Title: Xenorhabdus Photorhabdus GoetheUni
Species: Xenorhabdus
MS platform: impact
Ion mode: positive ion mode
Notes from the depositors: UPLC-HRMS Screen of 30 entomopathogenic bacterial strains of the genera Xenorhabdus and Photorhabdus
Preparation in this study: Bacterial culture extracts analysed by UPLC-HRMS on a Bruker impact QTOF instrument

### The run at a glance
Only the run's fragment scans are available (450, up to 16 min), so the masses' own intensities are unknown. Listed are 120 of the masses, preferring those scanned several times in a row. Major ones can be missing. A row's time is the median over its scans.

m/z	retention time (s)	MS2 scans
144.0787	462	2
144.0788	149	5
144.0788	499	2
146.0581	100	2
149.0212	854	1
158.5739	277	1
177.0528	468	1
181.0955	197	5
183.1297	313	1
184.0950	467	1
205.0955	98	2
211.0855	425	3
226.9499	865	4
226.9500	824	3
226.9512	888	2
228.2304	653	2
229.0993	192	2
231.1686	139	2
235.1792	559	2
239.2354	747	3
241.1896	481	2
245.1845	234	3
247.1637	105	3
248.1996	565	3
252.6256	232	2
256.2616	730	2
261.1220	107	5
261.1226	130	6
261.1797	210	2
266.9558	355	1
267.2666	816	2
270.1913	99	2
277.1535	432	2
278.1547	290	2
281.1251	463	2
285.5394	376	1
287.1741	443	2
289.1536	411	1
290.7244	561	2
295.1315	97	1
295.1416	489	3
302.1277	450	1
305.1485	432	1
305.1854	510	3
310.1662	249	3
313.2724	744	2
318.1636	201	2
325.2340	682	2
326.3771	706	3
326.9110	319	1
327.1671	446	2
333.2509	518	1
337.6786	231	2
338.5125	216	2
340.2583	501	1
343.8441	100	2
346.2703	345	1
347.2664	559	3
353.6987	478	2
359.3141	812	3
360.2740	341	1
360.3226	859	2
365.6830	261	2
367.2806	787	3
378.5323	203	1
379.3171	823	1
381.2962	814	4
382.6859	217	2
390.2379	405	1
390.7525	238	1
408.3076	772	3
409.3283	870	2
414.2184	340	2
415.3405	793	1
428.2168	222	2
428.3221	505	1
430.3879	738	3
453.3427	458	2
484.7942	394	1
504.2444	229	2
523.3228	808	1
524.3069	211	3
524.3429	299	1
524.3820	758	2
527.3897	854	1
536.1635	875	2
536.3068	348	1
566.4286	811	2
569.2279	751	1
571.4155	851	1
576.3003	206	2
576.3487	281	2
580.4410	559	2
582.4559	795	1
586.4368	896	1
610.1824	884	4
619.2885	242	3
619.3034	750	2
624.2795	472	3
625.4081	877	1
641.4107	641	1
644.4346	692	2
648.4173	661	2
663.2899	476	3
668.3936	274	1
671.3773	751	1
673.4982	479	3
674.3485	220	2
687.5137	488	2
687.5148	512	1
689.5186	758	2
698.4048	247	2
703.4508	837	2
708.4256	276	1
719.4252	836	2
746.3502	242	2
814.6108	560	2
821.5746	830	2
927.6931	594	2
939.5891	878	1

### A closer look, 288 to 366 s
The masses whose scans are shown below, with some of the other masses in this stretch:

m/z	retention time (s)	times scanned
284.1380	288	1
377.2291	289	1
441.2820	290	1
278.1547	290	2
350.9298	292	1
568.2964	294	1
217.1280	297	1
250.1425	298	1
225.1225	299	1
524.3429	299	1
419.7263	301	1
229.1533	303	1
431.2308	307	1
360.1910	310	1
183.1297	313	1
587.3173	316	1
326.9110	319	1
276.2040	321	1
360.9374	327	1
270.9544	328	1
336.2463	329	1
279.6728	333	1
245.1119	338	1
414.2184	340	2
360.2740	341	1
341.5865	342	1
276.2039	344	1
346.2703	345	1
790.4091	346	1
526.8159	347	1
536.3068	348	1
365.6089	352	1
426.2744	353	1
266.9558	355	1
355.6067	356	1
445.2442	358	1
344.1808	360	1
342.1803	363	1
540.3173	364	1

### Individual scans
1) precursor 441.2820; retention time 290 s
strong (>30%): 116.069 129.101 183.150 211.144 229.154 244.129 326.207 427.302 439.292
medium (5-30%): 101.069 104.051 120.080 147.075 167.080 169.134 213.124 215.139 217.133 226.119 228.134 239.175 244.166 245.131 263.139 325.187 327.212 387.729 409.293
Low-mass fragments fit 169.134 C9H17N2O+, 116.069 C5H10NO2+, 101.069 C4H9N2O+.

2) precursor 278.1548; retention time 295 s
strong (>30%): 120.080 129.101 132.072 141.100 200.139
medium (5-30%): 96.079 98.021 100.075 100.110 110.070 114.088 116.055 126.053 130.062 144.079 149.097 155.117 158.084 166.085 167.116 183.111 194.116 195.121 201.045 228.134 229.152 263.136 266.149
Low-mass fragments fit 100.110 C6H14N+.

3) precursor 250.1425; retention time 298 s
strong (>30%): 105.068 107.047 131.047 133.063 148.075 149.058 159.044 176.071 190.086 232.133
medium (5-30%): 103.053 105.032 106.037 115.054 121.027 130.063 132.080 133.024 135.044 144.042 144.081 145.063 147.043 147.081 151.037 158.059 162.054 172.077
The ion is C14H20NO3+.
Peak assignments: 232.133 = C14H18NO2+ (loss of H2O); 190.086 = C11H12NO2+ (loss of C3H8O); 162.054 = C9H8NO2+ (loss of C5H12O); 151.037 = C8H7O3+ (loss of C6H13N); 149.058 = C9H9O2+ (loss of C5H11NO); 148.075 = C9H10NO+ (loss of C5H10O2); 147.081 = C10H11O+ (loss of C4H9NO2); 147.043 = C9H7O2+ (loss of C5H13NO); 145.063 = C10H9O+ (loss of C4H11NO2); 135.044 = C8H7O2+ (loss of C6H13NO); 133.063 = C9H9O+ (loss of C5H11NO2); 132.080 = C9H10N+ (loss of C5H10O3); 131.047 = C9H7O+ (loss of C5H13NO2); 130.063 = C9H8N+ (loss of C5H12O3); 121.027 = C7H5O2+ (loss of C7H15NO); 115.054 = C9H7+ (loss of C5H13NO3); 107.047 = C7H7O+ (loss of C7H13NO2); 105.068 = C8H9+ (loss of C6H11NO3); 105.032 = C7H5O+ (loss of C7H15NO2); 103.053 = C8H7+ (loss of C6H13NO3)

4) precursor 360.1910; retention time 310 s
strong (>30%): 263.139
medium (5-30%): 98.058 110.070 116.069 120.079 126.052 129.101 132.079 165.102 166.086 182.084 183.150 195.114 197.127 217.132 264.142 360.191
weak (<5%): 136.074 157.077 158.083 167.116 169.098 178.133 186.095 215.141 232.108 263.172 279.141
[M+H]+ of C19H25N3O4; a weak lead is Pro-Pro-Phe, O=C(O)C(Cc1ccccc1)NC(=O)C1CCCN1C(=O)C1CCCN1 or something close to it.
Peak assignments: 360.191 = C19H26N3O4+ (precursor); 217.132 = C13H17N2O+ (loss of C6H9NO3); 197.127 = C10H17N2O2+ (loss of C9H9NO2); 195.114 = C15H15+ (loss of C4H11N3O4); 183.150 = C10H19N2O+ (loss of C9H7NO3); 178.133 = C10H16N3+ (loss of C9H10O4); 167.116 = C9H15N2O+ (loss of C10H11NO3); 166.086 = C9H12NO2+ (loss of C10H14N2O2); 165.102 = C9H13N2O+ (loss of C10H13NO3); 136.074 = C8H10NO+; 132.079 = C9H10N+; 129.101 = C6H13N2O+; 126.052 = C6H8NO2+; 120.079 = C8H10N+; 116.069 = C5H10NO2+; 110.070 = C5H8N3+; 98.058 = C5H8NO+

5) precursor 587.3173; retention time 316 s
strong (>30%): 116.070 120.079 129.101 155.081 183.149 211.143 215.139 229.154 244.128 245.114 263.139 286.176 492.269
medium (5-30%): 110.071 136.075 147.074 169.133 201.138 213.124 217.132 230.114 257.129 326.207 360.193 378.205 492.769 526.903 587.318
C29H43N6O7+; most likely C29H42N6O7 as [M+H]+. No structure assigned. Likely class: Polypeptides. A better scan would help confirm this.
Candidates for C29H42N6O7 [M+H]+, with the chance of each: 0.10 CC(C)CC(NC(=O)C1CCCN1C(=O)C(Cc1ccccc1)NC(=O)C1CCCN1C(=O)CN)C(=O)NCC(=O)O (in silico); 0.05 CCC(C)C(NC(=O)C1CCCN1C(=O)C(Cc1ccccc1)NC(=O)C1CCCN1C(=O)CN)C(=O)NCC(=O)O (in silico); 0.85 none of these
Peak assignments: 587.318 = C29H43N6O7+ (precursor); 492.269 = C25H38N3O7+ (loss of C4H5N3); 378.205 = C24H28NO3+; 360.193 = C24H26NO2+; 229.154 = C11H21N2O3+; 217.132 = C13H17N2O+; 211.143 = C11H19N2O2+; 201.138 = C13H17N2+; 183.149 = C10H19N2O+; 169.133 = C9H17N2O+; 155.081 = C7H11N2O2+; 147.074 = C5H11N2O3+; 136.075 = C8H10NO+; 129.101 = C6H13N2O+; 120.079 = C8H10N+; 116.070 = C5H10NO2+; 110.071 = C5H8N3+

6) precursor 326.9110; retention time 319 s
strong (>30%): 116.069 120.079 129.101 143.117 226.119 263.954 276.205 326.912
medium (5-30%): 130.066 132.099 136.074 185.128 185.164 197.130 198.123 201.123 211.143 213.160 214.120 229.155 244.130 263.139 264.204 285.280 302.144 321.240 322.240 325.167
Low-mass fragments fit 116.069 C5H10NO2+.

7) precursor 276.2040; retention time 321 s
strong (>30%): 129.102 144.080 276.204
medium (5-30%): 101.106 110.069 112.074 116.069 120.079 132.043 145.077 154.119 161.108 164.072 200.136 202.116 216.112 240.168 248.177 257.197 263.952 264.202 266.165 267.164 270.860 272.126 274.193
Low-mass fragments fit 101.106 C5H13N2+.

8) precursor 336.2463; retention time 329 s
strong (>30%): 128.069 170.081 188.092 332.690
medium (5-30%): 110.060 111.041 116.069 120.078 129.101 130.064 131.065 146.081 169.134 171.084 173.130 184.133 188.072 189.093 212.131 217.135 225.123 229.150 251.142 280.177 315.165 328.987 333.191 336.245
Low-mass fragments fit 116.069 C5H10NO2+.

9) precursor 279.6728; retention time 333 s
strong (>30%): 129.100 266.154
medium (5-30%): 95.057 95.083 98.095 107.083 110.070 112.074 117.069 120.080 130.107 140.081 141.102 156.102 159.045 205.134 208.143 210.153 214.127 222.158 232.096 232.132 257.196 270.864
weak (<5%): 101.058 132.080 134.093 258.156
No annotation.

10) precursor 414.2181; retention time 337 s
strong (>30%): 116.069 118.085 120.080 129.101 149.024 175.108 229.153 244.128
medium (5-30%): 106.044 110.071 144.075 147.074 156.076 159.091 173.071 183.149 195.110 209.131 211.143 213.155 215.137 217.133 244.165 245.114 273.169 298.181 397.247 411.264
Low-mass fragments fit 118.085 C5H12NO2+, 116.069 C5H10NO2+.

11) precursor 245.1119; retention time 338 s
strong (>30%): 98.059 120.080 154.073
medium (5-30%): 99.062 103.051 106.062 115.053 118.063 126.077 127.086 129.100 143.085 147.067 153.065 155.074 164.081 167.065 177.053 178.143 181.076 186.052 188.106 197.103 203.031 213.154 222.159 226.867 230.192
Ion formula probably C10H17N2O5+. This spectrum alone may not be enough to confirm it.
Peak assignments: 167.065 = C4H11N2O5+ (loss of C6H6); 153.065 = C7H9N2O2+ (loss of C3H8O3); 129.100 = C6H13N2O+ (loss of C4H4O4); 127.086 = C6H11N2O+ (loss of C4H6O4); 120.080 = C8H10N+ (loss of C2H7NO5); 118.063 = C8H8N+; 115.053 = C9H7+; 98.059 = C5H8NO+ (loss of C5H9NO4)

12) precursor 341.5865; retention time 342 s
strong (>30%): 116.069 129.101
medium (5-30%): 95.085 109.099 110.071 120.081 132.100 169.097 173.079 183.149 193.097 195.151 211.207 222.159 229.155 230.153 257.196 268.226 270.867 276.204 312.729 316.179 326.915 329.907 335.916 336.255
Low-mass fragments fit 116.069 C5H10NO2+, 95.085 C7H11+.

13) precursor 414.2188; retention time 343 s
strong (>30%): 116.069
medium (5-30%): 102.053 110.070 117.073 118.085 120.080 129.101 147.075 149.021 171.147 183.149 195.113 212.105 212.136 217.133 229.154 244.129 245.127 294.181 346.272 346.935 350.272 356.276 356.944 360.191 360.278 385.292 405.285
Low-mass fragments fit 118.085 C5H12NO2+, 116.069 C5H10NO2+, 102.053 C4H8NO2+. Ranked ion formulas (unconfirmed): C23H32N3O2S+ 0.12.

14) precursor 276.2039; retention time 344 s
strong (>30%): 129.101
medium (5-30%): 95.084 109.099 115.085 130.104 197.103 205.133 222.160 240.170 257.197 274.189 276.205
Low-mass fragments fit 115.085 C5H11N2O+. Ranked ion formulas (unconfirmed): C16H26N3O+ 0.23.

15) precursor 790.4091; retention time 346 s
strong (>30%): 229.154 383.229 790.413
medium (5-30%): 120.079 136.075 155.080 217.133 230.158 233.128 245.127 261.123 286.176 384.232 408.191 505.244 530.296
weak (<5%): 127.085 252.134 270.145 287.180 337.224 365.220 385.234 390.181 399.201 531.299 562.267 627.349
Likely CCC(C)C(NC(=O)C1CCCN1C(=O)CNC(=O)C1CCCN1C(=O)C(Cc1ccccc1)NC(=O)C1CCCN1C(=O)C(N)Cc1ccc(O)cc1)C(=O)O or a close isomer (C41H55N7O9, [M+H]+).
Peak assignments: 790.413 = C41H56N7O9+ (precursor); 245.127 = C14H17N2O2+; 217.133 = C13H17N2O+; 155.080 = C7H11N2O2+; 136.075 = C8H10NO+; 127.085 = C6H11N2O+; 120.079 = C8H10N+

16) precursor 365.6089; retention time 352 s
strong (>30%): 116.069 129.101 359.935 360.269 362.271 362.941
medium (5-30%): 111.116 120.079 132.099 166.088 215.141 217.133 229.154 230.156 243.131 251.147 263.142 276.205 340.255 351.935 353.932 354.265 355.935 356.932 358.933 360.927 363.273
Low-mass fragments fit 116.069 C5H10NO2+, 111.116 C8H15+.

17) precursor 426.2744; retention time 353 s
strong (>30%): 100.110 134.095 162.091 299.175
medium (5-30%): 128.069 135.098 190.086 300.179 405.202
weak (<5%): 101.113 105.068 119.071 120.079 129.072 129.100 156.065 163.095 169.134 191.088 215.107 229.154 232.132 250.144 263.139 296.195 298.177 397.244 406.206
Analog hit: xenortide A | CNC(CC(C)C)C(=O)N(C)C(Cc1ccccc1)C(=O)NCCc1ccccc1 | [M+H]+ | delta +15.9949 | +O. That gives C25H35N3O3 ([M+H]+). Probably an extra oxygen (hydroxylated or oxidized form); the site is not known. The scaffold is a hypothesis.
Peak assignments: 190.086 = C11H12NO2+; 162.091 = C10H12NO+; 134.095 = C9H12N+; 105.068 = C8H9+; 100.110 = C6H14N+

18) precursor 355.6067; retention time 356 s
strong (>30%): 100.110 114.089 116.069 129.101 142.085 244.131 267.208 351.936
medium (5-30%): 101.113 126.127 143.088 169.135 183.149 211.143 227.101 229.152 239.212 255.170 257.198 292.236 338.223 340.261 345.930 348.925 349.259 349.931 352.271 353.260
Low-mass fragments fit 126.127 C8H16N+, 116.069 C5H10NO2+, 100.110 C6H14N+.

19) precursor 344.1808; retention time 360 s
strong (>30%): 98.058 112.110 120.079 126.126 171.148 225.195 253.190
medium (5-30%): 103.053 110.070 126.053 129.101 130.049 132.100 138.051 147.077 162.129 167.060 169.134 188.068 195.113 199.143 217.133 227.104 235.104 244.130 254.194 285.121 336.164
Low-mass fragments fit 126.126 C8H16N+, 112.110 C7H14N+. Ranked ion formulas (unconfirmed): C15H26N3O6+ 0.18.

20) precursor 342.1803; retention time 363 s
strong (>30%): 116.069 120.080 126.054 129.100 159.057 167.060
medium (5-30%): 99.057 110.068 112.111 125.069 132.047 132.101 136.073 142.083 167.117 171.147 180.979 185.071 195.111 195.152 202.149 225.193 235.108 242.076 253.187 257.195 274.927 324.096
Low-mass fragments fit 120.080 C8H10N+, 116.069 C5H10NO2+, 112.111 C7H14N+.

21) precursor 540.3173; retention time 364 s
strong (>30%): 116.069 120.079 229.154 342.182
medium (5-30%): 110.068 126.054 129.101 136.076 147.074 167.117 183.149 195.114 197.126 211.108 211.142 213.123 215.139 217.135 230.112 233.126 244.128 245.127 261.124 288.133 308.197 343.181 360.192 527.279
Low-mass fragments fit 116.069 C5H10NO2+.

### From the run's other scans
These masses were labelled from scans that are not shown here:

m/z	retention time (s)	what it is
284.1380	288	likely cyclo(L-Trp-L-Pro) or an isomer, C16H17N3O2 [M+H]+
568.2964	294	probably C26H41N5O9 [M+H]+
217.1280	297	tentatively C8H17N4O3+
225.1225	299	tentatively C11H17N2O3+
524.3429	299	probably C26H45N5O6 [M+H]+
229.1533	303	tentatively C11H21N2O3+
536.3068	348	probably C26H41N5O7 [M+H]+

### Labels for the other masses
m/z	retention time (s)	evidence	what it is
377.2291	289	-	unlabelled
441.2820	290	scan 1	unlabelled
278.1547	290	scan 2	unlabelled
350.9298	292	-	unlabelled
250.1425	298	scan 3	C14H20NO3+
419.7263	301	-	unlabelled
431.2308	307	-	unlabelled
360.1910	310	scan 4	tentatively Pro-Pro-Phe or an isomer, C19H25N3O4 [M+H]+
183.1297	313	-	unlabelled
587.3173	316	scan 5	probably C29H42N6O7 [M+H]+
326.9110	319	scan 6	unlabelled
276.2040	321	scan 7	unlabelled
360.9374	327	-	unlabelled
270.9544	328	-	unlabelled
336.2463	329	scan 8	unlabelled
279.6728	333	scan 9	unlabelled
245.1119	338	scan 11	tentatively C10H17N2O5+
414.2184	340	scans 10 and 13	unlabelled
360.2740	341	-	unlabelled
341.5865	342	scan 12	unlabelled
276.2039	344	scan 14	unlabelled
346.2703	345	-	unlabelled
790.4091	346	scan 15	likely CCC(C)C(NC(=O)C1CCCN1C(=O)CNC(=O)C1CCCN1C(=O)C(Cc1ccccc1)NC(=O)C1CCCN1C(=O)C(N)Cc1ccc(O)cc1)C(=O)O or an isomer, C41H55N7O9 [M+H]+
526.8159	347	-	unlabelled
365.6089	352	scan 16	unlabelled
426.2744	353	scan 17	probably C25H35N3O3 [M+H]+
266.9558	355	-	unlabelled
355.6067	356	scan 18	unlabelled
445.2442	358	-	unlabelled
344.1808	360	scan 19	unlabelled
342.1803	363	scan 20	unlabelled
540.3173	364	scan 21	unlabelled